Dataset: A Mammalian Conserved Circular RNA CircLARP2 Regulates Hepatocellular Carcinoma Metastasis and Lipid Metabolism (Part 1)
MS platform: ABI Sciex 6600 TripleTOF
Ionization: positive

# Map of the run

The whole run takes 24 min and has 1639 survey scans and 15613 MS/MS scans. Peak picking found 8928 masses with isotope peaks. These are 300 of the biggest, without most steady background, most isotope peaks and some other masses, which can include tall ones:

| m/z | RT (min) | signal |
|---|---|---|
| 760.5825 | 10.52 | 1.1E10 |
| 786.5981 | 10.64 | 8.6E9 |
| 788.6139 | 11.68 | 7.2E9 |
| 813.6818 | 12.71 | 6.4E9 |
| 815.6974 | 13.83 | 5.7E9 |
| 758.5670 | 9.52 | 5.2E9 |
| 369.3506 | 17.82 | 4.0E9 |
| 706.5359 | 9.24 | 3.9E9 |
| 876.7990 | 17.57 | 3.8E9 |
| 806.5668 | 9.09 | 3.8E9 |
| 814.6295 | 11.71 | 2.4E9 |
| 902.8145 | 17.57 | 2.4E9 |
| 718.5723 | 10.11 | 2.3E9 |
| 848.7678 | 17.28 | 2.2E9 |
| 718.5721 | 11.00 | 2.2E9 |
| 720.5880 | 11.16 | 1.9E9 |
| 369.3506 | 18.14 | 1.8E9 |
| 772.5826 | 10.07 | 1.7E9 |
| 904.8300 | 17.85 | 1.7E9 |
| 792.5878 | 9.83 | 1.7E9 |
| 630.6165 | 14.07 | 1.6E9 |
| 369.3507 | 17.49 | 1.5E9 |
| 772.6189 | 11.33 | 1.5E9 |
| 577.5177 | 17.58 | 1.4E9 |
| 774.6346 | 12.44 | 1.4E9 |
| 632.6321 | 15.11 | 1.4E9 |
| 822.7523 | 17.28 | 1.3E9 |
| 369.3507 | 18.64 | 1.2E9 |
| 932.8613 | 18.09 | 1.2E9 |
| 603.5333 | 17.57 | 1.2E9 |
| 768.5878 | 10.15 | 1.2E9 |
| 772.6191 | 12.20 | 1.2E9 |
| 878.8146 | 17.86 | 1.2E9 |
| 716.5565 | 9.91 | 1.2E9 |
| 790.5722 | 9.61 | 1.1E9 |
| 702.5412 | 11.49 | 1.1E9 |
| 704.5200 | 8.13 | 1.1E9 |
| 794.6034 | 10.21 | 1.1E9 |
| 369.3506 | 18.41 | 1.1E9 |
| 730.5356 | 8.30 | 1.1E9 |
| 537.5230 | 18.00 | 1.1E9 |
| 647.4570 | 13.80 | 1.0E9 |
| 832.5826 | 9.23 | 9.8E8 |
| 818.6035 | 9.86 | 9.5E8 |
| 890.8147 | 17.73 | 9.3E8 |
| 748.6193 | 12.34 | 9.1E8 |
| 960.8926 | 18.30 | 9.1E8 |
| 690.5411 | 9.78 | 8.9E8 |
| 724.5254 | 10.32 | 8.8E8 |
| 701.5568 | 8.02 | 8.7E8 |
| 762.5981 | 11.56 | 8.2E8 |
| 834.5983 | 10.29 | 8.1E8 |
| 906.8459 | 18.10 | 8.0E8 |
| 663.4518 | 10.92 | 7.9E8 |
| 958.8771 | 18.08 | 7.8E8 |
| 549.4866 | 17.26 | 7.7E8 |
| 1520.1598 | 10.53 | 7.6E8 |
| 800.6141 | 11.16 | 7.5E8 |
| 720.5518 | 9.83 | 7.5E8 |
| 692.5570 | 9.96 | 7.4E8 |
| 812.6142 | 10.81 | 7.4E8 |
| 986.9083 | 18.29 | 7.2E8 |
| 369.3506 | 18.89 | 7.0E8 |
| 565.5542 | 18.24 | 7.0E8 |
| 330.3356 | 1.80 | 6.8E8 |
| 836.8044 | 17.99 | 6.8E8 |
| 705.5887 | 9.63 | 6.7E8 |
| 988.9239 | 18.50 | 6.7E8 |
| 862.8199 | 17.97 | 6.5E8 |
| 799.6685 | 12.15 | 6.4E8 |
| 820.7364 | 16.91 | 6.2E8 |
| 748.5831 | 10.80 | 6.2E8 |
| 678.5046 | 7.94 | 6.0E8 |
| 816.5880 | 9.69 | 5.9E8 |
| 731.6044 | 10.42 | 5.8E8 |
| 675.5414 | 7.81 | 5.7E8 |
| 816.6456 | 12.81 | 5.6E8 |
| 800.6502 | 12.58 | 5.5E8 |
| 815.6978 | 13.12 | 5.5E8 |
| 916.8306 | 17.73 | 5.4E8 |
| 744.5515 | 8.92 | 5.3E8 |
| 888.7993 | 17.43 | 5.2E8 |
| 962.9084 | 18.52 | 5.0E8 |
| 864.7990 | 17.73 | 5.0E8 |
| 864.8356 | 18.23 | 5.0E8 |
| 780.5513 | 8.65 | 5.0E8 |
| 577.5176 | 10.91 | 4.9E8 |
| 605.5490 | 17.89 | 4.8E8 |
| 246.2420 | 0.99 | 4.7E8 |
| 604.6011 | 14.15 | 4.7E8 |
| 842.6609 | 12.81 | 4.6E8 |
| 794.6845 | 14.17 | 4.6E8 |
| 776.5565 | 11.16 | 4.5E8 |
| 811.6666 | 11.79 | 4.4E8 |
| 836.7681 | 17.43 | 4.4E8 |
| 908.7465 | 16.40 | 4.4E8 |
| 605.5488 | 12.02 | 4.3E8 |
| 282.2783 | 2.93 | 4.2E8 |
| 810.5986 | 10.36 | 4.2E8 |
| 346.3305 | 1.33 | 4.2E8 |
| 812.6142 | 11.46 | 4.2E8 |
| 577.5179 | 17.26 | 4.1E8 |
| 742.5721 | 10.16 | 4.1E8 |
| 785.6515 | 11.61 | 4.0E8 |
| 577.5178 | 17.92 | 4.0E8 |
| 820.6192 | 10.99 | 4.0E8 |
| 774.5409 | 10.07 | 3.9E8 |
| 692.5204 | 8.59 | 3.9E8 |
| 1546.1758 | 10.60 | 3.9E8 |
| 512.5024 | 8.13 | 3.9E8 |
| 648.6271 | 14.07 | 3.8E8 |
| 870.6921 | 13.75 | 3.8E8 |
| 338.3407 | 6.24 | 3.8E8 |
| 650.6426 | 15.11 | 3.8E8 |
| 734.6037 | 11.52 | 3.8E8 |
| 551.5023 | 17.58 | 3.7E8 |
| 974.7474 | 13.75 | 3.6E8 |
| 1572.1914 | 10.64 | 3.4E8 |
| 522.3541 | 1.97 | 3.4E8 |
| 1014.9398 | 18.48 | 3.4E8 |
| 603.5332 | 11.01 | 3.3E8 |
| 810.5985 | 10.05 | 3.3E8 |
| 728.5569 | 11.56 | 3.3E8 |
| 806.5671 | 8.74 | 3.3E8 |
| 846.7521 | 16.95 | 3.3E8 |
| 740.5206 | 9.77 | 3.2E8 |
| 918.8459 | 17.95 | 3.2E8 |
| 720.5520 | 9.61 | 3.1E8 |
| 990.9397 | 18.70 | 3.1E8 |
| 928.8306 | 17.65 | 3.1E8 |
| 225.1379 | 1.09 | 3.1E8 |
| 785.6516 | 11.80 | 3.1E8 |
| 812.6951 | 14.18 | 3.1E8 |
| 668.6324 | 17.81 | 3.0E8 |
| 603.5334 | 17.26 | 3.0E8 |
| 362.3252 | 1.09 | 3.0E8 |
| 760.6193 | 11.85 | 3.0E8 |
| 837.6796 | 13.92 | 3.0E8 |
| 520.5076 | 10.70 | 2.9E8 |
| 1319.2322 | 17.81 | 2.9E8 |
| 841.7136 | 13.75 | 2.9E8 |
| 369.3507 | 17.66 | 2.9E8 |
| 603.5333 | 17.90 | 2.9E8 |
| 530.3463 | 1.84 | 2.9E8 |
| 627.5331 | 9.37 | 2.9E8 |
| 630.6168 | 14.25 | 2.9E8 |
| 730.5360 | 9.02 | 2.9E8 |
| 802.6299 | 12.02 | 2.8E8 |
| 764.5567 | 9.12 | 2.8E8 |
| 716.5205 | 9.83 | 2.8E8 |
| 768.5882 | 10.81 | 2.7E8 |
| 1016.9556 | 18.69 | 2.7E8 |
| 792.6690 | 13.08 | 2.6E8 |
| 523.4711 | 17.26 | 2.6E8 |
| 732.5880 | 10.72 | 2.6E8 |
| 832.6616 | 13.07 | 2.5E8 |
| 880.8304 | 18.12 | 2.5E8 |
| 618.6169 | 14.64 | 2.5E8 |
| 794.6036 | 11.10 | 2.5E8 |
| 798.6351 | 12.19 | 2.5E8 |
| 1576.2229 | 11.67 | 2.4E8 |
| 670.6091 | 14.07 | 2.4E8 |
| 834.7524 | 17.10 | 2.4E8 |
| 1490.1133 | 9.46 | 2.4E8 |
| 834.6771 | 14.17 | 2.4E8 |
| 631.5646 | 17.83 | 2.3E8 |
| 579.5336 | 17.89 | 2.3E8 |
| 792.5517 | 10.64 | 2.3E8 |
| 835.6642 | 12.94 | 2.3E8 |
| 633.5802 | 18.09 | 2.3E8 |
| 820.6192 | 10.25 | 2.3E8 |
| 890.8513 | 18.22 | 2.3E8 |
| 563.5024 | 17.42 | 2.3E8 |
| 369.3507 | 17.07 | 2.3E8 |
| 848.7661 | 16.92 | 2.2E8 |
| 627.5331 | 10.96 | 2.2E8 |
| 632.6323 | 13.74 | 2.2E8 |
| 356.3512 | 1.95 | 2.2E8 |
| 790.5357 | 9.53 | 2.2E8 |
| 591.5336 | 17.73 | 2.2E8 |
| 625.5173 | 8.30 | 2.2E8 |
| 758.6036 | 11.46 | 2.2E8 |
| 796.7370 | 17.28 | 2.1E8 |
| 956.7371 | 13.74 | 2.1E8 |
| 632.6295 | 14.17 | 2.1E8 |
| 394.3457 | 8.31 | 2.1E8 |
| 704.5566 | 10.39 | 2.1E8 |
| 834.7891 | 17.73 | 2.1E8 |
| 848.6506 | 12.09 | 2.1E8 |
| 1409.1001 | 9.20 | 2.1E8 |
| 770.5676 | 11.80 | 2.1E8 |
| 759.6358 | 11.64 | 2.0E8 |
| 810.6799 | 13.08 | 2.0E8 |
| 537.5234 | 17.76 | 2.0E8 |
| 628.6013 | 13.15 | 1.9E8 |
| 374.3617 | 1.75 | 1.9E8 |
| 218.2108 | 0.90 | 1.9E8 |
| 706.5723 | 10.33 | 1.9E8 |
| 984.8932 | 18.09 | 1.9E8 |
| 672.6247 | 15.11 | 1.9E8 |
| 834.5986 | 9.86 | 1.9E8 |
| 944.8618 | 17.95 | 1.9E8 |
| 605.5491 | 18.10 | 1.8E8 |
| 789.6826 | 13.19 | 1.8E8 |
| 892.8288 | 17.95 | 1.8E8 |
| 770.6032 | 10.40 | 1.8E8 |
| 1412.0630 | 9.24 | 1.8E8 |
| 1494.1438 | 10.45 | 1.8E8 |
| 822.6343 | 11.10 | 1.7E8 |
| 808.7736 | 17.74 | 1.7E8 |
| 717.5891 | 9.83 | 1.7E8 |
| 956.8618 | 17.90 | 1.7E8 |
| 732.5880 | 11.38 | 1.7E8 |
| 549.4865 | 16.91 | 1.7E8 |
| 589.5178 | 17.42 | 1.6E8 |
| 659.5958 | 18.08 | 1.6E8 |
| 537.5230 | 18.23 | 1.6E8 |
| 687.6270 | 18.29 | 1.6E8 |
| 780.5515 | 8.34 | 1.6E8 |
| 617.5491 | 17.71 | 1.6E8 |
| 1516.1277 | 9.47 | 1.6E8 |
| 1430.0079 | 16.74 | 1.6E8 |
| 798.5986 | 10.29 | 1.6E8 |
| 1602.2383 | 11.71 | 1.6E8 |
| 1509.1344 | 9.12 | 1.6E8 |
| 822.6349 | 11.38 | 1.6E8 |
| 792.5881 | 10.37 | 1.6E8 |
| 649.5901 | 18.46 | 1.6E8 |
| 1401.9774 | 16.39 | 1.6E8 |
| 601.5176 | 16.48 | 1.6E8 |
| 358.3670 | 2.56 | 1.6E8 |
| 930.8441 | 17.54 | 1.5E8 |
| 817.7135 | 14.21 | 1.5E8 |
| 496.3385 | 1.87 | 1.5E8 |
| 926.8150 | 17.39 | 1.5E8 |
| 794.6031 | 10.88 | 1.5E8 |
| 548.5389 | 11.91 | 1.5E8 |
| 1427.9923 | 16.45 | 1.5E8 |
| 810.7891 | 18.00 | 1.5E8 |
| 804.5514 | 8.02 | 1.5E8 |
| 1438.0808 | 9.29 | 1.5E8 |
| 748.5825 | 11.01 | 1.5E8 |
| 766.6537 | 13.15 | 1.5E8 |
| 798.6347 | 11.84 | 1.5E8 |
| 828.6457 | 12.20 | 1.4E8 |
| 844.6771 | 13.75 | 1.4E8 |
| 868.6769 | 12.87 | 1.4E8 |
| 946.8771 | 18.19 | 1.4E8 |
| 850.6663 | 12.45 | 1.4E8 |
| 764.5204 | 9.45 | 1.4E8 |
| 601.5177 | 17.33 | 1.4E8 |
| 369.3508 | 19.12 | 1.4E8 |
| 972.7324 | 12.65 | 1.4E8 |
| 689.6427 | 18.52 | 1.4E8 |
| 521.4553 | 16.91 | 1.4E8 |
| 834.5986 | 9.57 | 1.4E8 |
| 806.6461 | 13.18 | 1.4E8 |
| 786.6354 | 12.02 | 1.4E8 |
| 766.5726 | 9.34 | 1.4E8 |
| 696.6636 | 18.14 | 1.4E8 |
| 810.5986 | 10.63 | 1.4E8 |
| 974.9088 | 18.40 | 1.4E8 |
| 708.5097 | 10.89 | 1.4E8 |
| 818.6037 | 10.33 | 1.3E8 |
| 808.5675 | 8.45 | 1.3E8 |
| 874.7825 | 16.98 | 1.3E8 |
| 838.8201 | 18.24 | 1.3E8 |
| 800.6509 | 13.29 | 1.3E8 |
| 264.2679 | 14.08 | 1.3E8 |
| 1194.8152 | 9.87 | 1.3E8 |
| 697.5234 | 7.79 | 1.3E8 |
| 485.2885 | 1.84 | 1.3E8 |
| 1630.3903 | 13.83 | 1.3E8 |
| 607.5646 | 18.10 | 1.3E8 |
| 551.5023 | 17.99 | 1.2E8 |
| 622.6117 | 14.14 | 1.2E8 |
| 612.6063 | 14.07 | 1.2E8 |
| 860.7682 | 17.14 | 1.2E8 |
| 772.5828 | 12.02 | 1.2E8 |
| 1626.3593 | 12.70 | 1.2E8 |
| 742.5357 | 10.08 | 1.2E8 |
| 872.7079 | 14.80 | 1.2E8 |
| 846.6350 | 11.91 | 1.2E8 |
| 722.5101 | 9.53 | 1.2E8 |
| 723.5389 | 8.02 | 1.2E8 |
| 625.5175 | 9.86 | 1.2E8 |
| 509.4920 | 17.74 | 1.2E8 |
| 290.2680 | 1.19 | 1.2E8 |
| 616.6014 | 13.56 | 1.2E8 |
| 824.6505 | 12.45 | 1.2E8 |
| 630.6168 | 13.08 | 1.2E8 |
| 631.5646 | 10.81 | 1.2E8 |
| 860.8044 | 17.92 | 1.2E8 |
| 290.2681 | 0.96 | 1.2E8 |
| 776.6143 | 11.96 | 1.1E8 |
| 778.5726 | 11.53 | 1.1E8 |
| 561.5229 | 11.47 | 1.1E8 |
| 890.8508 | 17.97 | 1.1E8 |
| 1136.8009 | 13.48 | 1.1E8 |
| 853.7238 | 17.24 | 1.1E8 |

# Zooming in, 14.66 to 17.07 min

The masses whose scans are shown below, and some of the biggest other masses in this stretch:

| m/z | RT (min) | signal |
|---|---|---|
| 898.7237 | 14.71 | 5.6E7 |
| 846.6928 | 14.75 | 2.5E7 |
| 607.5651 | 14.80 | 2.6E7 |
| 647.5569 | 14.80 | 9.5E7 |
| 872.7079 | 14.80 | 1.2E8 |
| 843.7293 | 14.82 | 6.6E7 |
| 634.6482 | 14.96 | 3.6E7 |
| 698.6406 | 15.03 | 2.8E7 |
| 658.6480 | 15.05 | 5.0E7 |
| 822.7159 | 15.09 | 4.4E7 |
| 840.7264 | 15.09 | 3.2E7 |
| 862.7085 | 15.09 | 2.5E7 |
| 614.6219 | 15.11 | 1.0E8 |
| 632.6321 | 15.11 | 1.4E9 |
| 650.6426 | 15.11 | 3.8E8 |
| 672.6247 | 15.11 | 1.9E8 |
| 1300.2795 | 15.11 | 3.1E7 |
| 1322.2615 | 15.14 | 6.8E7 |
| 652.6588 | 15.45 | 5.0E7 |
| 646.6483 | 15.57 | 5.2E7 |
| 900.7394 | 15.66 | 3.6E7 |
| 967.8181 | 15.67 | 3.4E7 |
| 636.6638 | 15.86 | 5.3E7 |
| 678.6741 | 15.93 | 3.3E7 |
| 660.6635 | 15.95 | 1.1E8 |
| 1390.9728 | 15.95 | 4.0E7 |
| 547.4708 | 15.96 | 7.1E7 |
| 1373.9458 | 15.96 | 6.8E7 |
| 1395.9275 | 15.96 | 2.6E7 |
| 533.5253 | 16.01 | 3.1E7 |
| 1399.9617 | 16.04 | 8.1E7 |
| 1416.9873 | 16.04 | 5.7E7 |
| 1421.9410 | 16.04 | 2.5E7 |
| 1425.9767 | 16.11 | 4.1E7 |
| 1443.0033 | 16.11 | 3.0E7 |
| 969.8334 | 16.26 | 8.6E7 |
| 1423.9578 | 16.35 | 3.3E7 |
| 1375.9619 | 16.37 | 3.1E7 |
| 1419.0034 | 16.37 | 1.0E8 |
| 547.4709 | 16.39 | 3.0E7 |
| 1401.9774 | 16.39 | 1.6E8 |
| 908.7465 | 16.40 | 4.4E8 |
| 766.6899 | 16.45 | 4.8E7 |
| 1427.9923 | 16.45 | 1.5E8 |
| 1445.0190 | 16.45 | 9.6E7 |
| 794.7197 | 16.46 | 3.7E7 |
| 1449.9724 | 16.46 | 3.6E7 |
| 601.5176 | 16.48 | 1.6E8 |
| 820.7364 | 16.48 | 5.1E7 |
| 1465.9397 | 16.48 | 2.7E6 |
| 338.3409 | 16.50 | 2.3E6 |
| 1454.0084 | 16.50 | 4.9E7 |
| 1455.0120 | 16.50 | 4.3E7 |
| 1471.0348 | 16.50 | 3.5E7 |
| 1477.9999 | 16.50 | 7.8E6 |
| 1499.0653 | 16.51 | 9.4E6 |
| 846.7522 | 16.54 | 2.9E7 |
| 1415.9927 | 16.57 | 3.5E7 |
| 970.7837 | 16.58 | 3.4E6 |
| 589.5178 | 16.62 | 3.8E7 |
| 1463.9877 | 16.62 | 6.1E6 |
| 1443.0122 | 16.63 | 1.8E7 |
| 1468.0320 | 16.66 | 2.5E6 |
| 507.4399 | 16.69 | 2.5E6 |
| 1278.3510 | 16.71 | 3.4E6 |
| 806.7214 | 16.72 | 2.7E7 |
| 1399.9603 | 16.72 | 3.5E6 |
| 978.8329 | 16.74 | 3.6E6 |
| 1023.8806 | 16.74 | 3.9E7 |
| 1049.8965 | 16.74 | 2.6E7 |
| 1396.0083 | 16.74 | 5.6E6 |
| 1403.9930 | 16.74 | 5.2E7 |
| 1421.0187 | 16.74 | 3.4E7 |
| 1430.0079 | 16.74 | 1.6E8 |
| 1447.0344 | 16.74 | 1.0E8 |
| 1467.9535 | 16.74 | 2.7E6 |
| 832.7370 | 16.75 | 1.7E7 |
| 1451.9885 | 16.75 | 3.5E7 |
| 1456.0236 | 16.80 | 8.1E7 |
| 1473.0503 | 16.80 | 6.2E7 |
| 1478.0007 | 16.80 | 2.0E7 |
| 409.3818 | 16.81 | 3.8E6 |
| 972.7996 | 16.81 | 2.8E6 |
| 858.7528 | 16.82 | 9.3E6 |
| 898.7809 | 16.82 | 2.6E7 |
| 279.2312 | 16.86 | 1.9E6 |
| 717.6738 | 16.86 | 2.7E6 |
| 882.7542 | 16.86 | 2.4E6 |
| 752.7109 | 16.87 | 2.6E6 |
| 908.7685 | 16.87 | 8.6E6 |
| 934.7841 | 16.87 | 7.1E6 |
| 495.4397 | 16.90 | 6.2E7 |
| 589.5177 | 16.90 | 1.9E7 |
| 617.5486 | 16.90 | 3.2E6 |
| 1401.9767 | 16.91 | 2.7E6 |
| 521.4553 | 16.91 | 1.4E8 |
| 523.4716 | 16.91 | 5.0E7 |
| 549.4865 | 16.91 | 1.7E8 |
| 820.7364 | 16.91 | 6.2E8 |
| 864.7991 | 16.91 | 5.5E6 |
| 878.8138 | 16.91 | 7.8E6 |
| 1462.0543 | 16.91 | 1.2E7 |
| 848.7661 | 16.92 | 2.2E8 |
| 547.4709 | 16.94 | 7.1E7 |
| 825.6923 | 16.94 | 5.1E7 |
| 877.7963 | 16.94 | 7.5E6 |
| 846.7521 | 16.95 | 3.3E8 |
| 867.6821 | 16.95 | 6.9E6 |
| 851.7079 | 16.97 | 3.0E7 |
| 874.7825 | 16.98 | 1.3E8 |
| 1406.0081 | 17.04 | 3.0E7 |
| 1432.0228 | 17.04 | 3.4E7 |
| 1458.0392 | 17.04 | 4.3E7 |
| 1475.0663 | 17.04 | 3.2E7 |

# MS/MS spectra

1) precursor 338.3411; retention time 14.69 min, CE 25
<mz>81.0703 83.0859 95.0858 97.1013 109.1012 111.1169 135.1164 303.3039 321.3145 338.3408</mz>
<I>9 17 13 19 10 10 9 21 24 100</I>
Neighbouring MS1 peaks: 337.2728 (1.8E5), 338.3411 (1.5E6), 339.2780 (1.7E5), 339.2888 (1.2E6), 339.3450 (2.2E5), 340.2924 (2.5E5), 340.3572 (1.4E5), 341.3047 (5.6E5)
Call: Assigned product ions: 321.3145 C22H41O+, 303.3039 C22H39+, 97.1013 C7H13+, 83.0859 C6H11+. Likely formula C22H43NO ([M+H]+, ion C22H44NO+). Likely class: Fatty Acyls.

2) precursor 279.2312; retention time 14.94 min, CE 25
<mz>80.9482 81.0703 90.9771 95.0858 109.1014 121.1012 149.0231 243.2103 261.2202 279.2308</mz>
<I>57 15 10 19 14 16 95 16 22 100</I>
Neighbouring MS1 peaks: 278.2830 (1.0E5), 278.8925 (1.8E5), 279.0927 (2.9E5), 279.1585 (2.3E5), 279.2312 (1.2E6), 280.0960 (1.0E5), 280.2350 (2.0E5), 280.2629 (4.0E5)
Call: Peaks explained: 243.2103 C18H27+, 121.1012 C9H13+, 95.0858 C7H11+. Composition C18H31O2+; not identified further.

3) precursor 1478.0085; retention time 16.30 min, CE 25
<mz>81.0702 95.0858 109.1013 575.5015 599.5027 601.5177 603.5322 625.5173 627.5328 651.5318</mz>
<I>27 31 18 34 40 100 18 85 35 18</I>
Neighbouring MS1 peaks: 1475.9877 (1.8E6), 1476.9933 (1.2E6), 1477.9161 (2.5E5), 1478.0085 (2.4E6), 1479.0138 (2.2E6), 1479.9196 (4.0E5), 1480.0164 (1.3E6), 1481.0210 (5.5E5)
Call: Assigned ions: 109.1013 C8H13+, 95.0858 C7H11+, 81.0702 C6H9+. Ion formula probably C83H147O17P2+. Some main peaks are unassigned, so the spectrum may be mixed.

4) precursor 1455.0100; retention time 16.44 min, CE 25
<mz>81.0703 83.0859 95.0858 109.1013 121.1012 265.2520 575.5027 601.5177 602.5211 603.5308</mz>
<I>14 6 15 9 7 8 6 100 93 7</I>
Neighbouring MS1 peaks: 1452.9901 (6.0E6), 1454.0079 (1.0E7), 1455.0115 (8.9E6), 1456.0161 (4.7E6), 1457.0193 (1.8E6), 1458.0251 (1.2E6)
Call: Composition C81H147O17P2+; not identified further. The selected precursor is its M+1 isotope peak.

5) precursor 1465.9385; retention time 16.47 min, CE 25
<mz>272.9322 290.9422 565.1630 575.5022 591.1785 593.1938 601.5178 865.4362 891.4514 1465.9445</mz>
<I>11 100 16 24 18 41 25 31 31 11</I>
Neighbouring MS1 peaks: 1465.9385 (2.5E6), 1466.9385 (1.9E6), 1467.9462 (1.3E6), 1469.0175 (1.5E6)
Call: No annotation.

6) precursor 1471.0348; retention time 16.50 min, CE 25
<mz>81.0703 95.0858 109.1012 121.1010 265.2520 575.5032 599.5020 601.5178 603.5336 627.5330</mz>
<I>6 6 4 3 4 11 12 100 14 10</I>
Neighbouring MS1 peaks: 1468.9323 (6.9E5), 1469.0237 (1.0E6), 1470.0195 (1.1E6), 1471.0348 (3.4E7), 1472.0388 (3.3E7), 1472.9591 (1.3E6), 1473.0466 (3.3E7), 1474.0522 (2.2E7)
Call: Composition C81H150NO17P2+; not identified further. Some main peaks are unassigned, so the spectrum may be mixed.

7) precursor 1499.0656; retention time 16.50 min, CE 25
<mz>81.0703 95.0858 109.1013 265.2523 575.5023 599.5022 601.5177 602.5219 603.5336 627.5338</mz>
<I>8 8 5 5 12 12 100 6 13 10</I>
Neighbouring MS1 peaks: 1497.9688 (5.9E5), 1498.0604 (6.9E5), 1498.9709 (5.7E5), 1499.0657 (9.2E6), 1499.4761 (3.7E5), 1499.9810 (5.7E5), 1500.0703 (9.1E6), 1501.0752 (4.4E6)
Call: Fragments: 95.0858 C7H11+, 81.0703 C6H9+. Ion formula probably C83H154NO17P2+. Some main peaks are unassigned, so the spectrum may be mixed.

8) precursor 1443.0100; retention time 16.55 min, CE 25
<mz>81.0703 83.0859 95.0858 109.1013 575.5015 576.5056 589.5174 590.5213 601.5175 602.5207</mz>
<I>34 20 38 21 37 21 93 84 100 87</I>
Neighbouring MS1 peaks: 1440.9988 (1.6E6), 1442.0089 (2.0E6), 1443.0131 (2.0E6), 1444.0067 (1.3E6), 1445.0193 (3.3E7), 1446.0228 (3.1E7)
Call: Small ions: 109.1013 C8H13+, 95.0858 C7H11+, 83.0859 C6H11+, 81.0703 C6H9+.

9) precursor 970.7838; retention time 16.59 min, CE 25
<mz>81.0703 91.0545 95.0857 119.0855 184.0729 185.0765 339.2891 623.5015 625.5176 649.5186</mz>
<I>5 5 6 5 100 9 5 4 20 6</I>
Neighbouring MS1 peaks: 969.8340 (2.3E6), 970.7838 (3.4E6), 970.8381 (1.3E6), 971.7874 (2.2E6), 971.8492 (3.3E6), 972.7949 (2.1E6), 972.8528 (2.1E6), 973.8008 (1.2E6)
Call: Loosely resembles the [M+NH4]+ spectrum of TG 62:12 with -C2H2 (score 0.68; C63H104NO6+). Small ions: 119.0855 C9H11+, 95.0857 C7H11+, 81.0703 C6H9+.

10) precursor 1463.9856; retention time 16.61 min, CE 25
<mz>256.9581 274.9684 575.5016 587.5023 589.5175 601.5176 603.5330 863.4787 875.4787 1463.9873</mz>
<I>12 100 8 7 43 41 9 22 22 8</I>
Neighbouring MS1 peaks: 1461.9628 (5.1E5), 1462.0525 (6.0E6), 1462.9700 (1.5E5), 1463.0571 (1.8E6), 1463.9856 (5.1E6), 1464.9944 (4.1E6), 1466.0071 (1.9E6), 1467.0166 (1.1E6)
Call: No annotation.

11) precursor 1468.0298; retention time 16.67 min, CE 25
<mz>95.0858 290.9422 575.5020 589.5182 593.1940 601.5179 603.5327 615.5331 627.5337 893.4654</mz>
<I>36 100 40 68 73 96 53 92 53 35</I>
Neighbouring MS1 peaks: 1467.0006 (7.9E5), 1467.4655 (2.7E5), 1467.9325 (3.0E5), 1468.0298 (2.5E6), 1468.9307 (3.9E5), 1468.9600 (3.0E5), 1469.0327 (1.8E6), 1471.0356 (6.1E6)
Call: Small ions: 95.0858 C7H11+.

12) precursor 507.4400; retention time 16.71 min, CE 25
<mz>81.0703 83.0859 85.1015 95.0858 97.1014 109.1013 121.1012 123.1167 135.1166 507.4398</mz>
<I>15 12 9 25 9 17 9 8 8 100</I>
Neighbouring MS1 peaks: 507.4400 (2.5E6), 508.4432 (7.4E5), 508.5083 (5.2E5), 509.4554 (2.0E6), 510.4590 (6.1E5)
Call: Composition C32H59O4+; not identified further. Likely class: Glycerolipids. This scan alone may not settle the call.

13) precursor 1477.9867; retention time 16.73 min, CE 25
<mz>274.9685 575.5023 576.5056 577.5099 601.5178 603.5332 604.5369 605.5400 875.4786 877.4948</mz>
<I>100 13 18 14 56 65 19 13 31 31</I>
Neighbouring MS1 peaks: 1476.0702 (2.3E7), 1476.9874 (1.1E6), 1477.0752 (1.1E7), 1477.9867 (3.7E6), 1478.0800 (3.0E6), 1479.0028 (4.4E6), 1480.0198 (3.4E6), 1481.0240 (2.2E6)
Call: Not annotated.

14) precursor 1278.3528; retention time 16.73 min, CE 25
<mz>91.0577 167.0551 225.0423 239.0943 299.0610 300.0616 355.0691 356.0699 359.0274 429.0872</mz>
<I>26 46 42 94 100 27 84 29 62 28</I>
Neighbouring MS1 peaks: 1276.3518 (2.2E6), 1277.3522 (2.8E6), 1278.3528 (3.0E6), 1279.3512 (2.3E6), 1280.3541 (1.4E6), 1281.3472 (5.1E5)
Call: Likely siloxane background ion.

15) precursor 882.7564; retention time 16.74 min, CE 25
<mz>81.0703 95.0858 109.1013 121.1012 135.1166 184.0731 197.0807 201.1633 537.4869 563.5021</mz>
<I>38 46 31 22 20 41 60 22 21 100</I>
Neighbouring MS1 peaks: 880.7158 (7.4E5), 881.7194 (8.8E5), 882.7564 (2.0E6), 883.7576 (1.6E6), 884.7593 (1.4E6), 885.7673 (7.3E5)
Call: Small ions: 135.1166 C10H15+, 121.1012 C9H13+, 109.1013 C8H13+, 95.0858 C7H11+, 81.0703 C6H9+.

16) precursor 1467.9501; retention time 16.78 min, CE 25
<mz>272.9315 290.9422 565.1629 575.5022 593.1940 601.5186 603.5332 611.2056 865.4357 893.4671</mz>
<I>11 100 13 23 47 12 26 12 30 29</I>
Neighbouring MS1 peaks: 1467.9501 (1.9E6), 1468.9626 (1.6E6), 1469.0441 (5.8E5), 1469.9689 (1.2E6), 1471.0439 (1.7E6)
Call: Unassigned.

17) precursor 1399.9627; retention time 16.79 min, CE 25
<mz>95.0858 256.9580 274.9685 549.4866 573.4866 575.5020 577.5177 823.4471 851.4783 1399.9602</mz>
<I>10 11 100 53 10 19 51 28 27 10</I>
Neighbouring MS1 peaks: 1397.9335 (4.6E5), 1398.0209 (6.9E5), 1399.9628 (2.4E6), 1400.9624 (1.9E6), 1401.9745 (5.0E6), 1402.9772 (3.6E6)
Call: Small ions: 95.0858 C7H11+.

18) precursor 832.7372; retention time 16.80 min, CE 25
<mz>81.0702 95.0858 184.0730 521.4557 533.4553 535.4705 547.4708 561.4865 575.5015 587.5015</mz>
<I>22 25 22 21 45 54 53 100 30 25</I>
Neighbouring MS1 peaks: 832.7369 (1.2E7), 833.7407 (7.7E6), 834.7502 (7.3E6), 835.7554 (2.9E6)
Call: Peaks explained: 561.4865 C36H65O4+, 547.4708 C35H63O4+, 533.4553 C34H61O4+, 521.4557 C33H61O4+, 95.0858 C7H11+, 81.0702 C6H9+. Lipid: TG 49:3 (C52H94O6, [M+NH4]+).

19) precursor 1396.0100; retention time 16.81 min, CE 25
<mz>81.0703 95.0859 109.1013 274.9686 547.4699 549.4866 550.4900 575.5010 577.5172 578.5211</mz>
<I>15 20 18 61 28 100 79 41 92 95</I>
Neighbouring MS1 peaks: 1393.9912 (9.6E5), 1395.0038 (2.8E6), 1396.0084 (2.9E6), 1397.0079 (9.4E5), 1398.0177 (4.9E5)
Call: Small ions: 109.1013 C8H13+, 95.0859 C7H11+, 81.0703 C6H9+.

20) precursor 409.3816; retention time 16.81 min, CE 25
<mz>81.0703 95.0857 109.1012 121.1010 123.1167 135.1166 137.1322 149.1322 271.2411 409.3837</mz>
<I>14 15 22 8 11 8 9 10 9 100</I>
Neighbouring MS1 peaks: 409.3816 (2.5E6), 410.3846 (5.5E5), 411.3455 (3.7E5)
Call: Composition C30H49+; not identified further. This scan alone may not settle the call.

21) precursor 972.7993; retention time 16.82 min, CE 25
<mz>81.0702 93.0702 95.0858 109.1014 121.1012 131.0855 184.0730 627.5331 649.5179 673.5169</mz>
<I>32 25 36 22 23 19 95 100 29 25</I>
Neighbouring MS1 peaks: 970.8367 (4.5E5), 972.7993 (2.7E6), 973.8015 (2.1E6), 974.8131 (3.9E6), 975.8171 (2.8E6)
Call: [M+NH4]+ of TG 60:10, C63H102O6 (rule-based lipid annotation).

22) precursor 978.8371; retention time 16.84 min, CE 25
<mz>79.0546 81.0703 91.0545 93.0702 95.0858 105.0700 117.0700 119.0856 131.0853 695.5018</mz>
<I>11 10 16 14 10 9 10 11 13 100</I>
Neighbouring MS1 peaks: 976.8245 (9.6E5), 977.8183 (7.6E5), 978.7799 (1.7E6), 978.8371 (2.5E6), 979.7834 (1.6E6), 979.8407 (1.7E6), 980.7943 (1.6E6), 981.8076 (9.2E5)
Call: Small ions: 131.0853 C10H11+, 119.0856 C9H11+, 93.0702 C7H9+, 91.0545 C7H7+, 79.0546 C6H7+. Commonly read as 91.0545 (benzyl or tropylium), though other structures fit.

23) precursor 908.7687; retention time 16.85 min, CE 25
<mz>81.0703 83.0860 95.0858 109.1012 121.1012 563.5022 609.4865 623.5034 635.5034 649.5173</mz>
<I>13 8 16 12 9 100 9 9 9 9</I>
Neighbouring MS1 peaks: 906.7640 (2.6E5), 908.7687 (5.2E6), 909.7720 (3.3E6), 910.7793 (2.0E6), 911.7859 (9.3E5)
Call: Assigned product ions: 563.5022 C36H67O4+, 109.1012 C8H13+, 95.0858 C7H11+, 81.0703 C6H9+. Likely formula C58H98O6 ([M+NH4]+, ion C58H102NO6+). Likely class: Glycerolipids.

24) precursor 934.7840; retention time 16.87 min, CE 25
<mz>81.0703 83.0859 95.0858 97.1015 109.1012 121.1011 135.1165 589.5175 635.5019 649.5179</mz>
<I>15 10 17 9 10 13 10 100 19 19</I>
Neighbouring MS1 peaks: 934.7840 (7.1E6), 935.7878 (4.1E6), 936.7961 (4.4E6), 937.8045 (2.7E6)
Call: Fragment formulas: 649.5179 C43H69O4+, 635.5019 C42H67O4+, 589.5175 C38H69O4+, 121.1011 C9H13+, 95.0858 C7H11+, 81.0703 C6H9+. Lipid: TG 57:8 (C60H100O6, [M+NH4]+).

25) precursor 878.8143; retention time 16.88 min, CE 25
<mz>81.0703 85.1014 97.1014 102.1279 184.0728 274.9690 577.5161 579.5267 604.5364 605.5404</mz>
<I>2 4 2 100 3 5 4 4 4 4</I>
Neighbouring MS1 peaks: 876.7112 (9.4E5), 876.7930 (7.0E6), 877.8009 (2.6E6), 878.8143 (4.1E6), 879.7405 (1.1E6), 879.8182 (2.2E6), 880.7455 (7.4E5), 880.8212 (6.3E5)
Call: Ion formula probably C55H108NO6+.

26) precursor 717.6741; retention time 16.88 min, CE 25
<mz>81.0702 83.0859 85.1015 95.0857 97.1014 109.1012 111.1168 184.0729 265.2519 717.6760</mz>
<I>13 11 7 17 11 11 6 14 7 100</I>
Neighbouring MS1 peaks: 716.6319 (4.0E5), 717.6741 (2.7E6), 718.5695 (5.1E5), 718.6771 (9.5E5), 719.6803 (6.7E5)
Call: Small ions: 109.1012 C8H13+, 97.1014 C7H13+, 95.0857 C7H11+, 83.0859 C6H11+, 81.0702 C6H9+.

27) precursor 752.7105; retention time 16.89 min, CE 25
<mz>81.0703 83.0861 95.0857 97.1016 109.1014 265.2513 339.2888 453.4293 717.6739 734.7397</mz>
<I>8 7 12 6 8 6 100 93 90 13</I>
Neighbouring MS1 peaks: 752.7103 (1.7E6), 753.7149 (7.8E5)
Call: DG 18:1_26:0, C47H90O5, [M+NH4]+; diacylglycerol by its class-specific fragments.

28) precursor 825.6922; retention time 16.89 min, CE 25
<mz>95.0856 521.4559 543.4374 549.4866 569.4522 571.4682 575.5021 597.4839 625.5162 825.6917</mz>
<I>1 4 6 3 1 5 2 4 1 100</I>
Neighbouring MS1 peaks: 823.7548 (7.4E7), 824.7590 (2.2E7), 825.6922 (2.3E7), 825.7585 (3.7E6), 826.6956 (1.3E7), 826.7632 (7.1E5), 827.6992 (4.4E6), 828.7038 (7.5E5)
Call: Likely formula C51H94O6 ([M+Na]+, ion C51H94NaO6+). Likely class: Glycerolipids.

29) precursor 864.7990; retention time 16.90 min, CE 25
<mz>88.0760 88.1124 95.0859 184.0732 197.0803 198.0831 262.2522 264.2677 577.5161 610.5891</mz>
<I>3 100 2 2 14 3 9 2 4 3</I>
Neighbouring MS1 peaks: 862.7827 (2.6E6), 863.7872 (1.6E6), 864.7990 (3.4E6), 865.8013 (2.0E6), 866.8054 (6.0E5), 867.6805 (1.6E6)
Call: Composition C54H106NO6+; not identified further. Likely class: Glycerolipids.

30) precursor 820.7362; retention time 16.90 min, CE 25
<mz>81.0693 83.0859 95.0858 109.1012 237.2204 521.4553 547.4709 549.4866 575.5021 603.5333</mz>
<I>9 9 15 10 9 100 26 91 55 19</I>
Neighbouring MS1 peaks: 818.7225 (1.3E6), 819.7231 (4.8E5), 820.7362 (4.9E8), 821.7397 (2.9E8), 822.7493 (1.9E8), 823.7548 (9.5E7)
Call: Comes out with scan 28, and the two masses fit one molecule, C51H94O6, as [M+Na]+ there and [M+NH4]+ here. Level 3: TG 48:2 | C51H94O6 | [M+NH4]+.

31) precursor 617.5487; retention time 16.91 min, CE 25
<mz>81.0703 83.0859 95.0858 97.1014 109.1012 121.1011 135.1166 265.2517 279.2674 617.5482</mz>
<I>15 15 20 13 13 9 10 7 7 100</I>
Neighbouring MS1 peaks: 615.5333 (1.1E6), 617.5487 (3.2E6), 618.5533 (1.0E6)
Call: Ion formula probably C40H73O4+.

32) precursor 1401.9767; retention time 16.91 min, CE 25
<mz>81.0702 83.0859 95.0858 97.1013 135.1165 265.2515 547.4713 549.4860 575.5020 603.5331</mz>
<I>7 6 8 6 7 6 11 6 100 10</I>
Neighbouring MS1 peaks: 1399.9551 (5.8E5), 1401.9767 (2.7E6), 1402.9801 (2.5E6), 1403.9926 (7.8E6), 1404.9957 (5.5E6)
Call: Peaks explained: 135.1165 C10H15+, 95.0858 C7H11+, 83.0859 C6H11+, 81.0702 C6H9+. Ion formula probably C77H143O17P2+. Some main peaks are unassigned, so the spectrum may be mixed.

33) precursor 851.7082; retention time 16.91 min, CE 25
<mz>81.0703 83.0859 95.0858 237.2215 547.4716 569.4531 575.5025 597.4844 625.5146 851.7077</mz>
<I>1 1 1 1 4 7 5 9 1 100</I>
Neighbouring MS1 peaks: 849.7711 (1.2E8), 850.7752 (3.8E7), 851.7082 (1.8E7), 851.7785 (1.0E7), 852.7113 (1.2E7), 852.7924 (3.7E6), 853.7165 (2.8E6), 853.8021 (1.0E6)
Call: Likely formula C53H96O6 ([M+Na]+, ion C53H96NaO6+). Likely class: Glycerolipids.

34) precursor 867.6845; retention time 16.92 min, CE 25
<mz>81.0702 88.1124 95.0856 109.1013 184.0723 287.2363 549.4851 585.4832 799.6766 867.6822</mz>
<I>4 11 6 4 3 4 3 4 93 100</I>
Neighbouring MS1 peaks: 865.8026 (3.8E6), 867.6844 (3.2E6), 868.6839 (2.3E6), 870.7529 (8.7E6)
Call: Appears at about the same time as scan 33, and the two masses fit one molecule, C53H96O6, as [M+Na]+ there and [M+K]+ here. Going by this scan only: Small ions: 95.0856 C7H11+, 88.1124 C5H14N+.

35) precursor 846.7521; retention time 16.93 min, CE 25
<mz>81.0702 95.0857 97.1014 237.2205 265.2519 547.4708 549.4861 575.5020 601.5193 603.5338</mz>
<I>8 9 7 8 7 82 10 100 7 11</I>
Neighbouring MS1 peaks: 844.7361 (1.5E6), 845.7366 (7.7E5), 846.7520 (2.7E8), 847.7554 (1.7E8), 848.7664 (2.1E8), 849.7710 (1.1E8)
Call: Comes out with scan 33, and together they fit one molecule, C53H96O6, as [M+Na]+ there and [M+NH4]+ here. Lipid: TG 50:3 (C53H96O6, [M+NH4]+).

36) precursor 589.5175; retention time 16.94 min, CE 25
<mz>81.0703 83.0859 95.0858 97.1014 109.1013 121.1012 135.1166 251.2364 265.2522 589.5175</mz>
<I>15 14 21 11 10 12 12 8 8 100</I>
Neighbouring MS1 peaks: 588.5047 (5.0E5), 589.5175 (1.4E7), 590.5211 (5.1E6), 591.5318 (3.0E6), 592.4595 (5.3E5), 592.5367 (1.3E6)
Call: Composition C38H69O4+; not identified further. Likely class: Glycerolipids.

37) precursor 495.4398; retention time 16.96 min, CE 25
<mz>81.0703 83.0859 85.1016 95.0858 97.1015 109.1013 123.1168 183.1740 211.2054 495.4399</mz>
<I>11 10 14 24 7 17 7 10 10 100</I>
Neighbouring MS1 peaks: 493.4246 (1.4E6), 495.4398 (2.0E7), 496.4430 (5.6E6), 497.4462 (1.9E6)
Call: Ion formula probably C31H59O4+.

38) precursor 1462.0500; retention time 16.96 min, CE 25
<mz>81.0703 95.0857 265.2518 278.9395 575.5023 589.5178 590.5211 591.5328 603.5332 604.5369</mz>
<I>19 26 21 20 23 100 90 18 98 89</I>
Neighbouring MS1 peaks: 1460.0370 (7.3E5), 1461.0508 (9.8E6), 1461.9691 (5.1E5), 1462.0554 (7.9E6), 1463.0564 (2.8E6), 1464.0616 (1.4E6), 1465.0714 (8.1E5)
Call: Ion formula probably C79H151N2O17P2+. This ion alone may not settle the call. Some main peaks are unassigned, so the spectrum may be mixed.

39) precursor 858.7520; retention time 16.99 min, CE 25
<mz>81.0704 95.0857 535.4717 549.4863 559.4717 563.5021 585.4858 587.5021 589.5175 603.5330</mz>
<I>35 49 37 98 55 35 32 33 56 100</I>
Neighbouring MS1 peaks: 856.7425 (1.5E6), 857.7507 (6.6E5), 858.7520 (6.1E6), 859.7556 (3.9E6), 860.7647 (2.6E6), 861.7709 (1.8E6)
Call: [M+NH4]+ of TG 51:4, C54H96O6 (rule-based lipid annotation).

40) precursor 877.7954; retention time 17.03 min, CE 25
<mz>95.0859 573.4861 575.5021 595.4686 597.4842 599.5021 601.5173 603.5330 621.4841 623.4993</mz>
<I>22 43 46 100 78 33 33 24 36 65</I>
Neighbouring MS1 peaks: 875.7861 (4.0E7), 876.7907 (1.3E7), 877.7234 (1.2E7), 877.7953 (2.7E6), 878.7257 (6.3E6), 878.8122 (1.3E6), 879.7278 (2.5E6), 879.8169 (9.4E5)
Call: Composition C54H105N2O6+; not identified further. This ion alone may not settle the call.

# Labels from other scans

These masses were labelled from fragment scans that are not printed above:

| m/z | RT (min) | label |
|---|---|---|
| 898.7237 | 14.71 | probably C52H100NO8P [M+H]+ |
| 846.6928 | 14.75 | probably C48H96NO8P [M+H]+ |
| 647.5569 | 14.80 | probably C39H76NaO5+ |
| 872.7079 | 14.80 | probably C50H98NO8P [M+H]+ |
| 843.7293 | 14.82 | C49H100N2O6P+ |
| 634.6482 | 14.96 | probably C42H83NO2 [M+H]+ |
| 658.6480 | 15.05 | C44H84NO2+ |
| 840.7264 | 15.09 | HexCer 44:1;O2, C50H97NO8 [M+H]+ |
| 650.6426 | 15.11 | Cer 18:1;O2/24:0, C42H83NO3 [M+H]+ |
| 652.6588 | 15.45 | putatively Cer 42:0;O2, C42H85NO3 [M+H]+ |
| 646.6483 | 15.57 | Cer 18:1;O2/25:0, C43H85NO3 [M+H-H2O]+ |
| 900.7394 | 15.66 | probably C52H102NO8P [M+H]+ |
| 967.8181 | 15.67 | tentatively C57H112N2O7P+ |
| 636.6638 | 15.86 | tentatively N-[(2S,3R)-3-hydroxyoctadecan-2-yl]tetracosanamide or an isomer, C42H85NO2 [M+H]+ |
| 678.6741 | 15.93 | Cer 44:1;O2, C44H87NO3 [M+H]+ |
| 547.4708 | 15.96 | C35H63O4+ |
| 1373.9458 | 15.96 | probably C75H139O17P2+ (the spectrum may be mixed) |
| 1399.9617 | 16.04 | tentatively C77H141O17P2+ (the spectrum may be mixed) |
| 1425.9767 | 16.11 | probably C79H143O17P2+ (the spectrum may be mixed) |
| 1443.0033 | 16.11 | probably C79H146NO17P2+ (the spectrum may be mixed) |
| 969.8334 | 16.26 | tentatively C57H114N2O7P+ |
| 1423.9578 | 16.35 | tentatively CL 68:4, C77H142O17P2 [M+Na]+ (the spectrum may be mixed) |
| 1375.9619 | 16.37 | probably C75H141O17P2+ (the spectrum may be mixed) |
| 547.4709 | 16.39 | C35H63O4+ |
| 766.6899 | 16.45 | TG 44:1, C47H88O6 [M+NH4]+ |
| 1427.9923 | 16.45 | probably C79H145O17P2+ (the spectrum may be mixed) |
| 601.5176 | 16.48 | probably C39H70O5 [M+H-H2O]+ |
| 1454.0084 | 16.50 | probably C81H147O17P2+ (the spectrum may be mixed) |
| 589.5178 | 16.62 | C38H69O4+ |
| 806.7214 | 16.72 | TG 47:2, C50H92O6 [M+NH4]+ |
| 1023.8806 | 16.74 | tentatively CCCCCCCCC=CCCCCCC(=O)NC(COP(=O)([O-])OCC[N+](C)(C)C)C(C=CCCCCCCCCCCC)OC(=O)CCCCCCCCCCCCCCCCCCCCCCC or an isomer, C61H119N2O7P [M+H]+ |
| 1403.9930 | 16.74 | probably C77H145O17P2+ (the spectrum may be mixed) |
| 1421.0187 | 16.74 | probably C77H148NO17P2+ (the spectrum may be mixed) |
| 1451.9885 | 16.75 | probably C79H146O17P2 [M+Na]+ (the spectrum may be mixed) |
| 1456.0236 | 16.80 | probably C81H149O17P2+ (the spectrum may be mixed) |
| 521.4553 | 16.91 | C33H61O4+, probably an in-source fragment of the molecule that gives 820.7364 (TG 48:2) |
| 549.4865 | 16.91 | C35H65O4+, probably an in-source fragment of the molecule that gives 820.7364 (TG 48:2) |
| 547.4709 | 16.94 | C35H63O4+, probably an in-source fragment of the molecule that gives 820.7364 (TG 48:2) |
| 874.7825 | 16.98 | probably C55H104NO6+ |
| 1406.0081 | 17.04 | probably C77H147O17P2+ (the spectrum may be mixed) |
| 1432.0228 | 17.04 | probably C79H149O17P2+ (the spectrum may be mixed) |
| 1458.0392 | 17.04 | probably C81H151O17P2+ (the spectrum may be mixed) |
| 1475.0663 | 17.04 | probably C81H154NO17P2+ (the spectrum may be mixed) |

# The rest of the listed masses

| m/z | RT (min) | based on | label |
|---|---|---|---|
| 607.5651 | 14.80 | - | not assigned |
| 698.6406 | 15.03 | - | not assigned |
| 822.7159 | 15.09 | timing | probably [M+H-H2O]+ of the molecule that gives 840.7264 (HexCer 44:1;O2) |
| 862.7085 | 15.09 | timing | probably [M+Na]+ of the molecule that gives 840.7264 (HexCer 44:1;O2) |
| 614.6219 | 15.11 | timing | probably [M+H-2H2O]+ of the molecule that gives 650.6426 (Cer 18:1;O2/24:0) |
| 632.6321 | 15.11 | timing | probably [M+H-H2O]+ of the molecule that gives 650.6426 (Cer 18:1;O2/24:0) |
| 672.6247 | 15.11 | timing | probably [M+Na]+ of the molecule that gives 650.6426 (Cer 18:1;O2/24:0) |
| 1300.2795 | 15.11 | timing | probably [2M+H]+ of the molecule that gives 650.6426 (Cer 18:1;O2/24:0) |
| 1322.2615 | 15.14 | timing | probably [2M+Na]+ of the molecule that gives 650.6426 (Cer 18:1;O2/24:0) |
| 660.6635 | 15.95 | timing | probably [M+H-H2O]+ of the molecule that gives 678.6741 (Cer 44:1;O2) |
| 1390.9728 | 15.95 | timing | probably [M+NH4]+ of the molecule that gives 1373.9458 (C75H138O17P2) |
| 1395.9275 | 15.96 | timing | probably [M+Na]+ of the molecule that gives 1373.9458 (C75H138O17P2) |
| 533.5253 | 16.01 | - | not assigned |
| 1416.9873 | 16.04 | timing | probably [M+NH4]+ of the molecule that gives 1399.9617 (tentatively C77H140O17P2) |
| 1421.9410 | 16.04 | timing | probably [M+Na]+ of the molecule that gives 1399.9617 (tentatively C77H140O17P2) |
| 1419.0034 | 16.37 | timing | probably [M+NH4]+ of the molecule that gives 1423.9578 (tentatively CL 68:4) |
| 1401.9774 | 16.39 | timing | probably [M+H]+ of the molecule that gives 1423.9578 (tentatively CL 68:4) |
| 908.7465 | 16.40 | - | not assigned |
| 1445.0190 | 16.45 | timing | probably [M+NH4]+ of the molecule that gives 1427.9923 (C79H144O17P2) |
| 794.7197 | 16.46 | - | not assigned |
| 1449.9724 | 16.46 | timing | probably [M+Na]+ of the molecule that gives 1427.9923 (C79H144O17P2) |
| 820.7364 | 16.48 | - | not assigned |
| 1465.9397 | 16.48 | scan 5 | not assigned |
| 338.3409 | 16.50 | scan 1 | probably C22H43NO [M+H]+ |
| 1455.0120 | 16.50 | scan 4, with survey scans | probably an isotope peak of 1454.0084 |
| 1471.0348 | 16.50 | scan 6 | probably C81H150NO17P2+ (the spectrum may be mixed) |
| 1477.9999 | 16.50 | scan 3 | tentatively C83H147O17P2+ (the spectrum may be mixed) |
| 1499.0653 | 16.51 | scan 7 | tentatively C83H154NO17P2+ (the spectrum may be mixed) |
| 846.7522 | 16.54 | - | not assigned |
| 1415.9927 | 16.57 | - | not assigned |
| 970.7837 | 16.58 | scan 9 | not assigned |
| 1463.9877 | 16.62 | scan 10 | not assigned |
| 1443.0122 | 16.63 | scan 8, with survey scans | probably an isotope peak of 1442.0088 |
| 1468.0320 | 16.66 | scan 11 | not assigned |
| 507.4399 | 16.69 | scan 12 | probably C32H59O4+ |
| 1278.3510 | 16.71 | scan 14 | probably a siloxane background ion |
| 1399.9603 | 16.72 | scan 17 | not assigned |
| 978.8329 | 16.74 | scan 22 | not assigned |
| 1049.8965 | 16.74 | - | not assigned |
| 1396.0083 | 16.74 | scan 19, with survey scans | probably an isotope peak of 1395.0038 |
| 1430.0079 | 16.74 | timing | probably [M+H]+ of the molecule that gives 1451.9885 (C79H146O17P2) |
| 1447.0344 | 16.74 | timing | probably [M+NH4]+ of the molecule that gives 1451.9885 (C79H146O17P2) |
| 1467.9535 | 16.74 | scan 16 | not assigned |
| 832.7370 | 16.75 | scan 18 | TG 49:3, C52H94O6 [M+NH4]+ |
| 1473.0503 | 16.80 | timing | probably [M+NH4]+ of the molecule that gives 1456.0236 (C81H148O17P2) |
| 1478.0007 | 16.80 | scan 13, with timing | probably [M+Na]+ of the molecule that gives 1456.0236 (C81H148O17P2) |
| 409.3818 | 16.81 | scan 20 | probably C30H49+ |
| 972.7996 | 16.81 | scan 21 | TG 60:10, C63H102O6 [M+NH4]+ |
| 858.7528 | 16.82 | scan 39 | TG 51:4, C54H96O6 [M+NH4]+ |
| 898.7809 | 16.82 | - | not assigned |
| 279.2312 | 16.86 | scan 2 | probably C18H31O2+ |
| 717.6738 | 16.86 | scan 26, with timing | probably [M+H-H2O]+ of the molecule that gives 752.7109 (DG 18:1_26:0) |
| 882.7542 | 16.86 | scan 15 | not assigned |
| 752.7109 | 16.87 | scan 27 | DG 18:1_26:0, C47H90O5 [M+NH4]+ |
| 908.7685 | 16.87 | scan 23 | probably C58H98O6 [M+NH4]+ |
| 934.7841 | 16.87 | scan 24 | TG 57:8, C60H100O6 [M+NH4]+ |
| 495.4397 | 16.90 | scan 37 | tentatively C31H59O4+ |
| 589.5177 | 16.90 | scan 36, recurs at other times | C38H69O4+ (perhaps background, or a peak's tail) |
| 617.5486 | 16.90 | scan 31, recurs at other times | tentatively C40H73O4+ (perhaps background, or a peak's tail) |
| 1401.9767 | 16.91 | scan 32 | tentatively C77H143O17P2+ (the spectrum may be mixed) |
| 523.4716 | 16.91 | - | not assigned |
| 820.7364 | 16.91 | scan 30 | TG 48:2, C51H94O6 [M+NH4]+ |
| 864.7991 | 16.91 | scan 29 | C54H106NO6+ |
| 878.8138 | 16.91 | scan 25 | tentatively C55H108NO6+ |
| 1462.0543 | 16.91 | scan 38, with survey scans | probably an isotope peak of 1461.0499, and not the ion that its scan alone suggests |
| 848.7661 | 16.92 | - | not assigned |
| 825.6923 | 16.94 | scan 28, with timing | probably [M+Na]+ of the molecule that gives 820.7364 (TG 48:2) |
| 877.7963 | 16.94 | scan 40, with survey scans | probably an isotope peak of 874.7825, and not the ion that its scan alone suggests |
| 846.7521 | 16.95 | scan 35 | TG 50:3, C53H96O6 [M+NH4]+ |
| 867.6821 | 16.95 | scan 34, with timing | probably [M+K]+ of the molecule that gives 846.7521 (TG 50:3) |
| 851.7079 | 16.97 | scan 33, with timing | probably [M+Na]+ of the molecule that gives 846.7521 (TG 50:3) |

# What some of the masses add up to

- At 15.09 min, 3 masses probably come from one molecule, HexCer 44:1;O2 (C50H97NO8): 840.7264 [M+H]+, 862.7085 [M+Na]+ and 822.7159 [M+H-H2O]+.
- At 15.11 min, 6 masses probably come from one molecule, Cer 18:1;O2/24:0 (C42H83NO3): 650.6426 [M+H]+, 672.6247 [M+Na]+, 632.6321 [M+H-H2O]+, 614.6219 [M+H-2H2O]+, 1300.2795 [2M+H]+ and 1322.2615 [2M+Na]+.
- At 15.93 min, 2 masses probably come from one molecule, Cer 44:1;O2 (C44H87NO3): 678.6741 [M+H]+ and 660.6635 [M+H-H2O]+.
- At 15.96 min, 3 masses probably come from one molecule, C75H138O17P2: 1373.9458 [M+H]+, 1395.9275 [M+Na]+ and 1390.9728 [M+NH4]+.
- At 16.04 min, 3 masses probably come from one molecule, C77H140O17P2: 1399.9617 [M+H]+, 1421.9410 [M+Na]+ and 1416.9873 [M+NH4]+.
- At 16.35 min, 3 masses probably come from one molecule, tentatively CL 68:4 (C77H142O17P2): 1423.9578 [M+Na]+, 1401.9774 [M+H]+ and 1419.0034 [M+NH4]+.
- At 16.45 min, 3 masses probably come from one molecule, C79H144O17P2: 1427.9923 [M+H]+, 1449.9724 [M+Na]+ and 1445.0190 [M+NH4]+.
- At 16.75 min, 3 masses probably come from one molecule, C79H146O17P2: 1451.9885 [M+Na]+, 1430.0079 [M+H]+ and 1447.0344 [M+NH4]+.
- At 16.80 min, 3 masses probably come from one molecule, C81H148O17P2: 1456.0236 [M+H]+, 1478.0007 [M+Na]+ and 1473.0503 [M+NH4]+.
- At 16.87 min, 2 masses probably come from one molecule, DG 18:1_26:0 (C47H90O5): 752.7109 [M+NH4]+ and 717.6738 [M+H-H2O]+.
- At 16.91 min, 5 masses probably come from one molecule, TG 48:2 (C51H94O6): 820.7364 [M+NH4]+, 825.6923 [M+Na]+, 521.4553 fragment, 547.4709 fragment and 549.4865 fragment.
- At 16.95 min, 3 masses probably come from one molecule, TG 50:3 (C53H96O6): 846.7521 [M+NH4]+, 851.7079 [M+Na]+ and 867.6821 [M+K]+.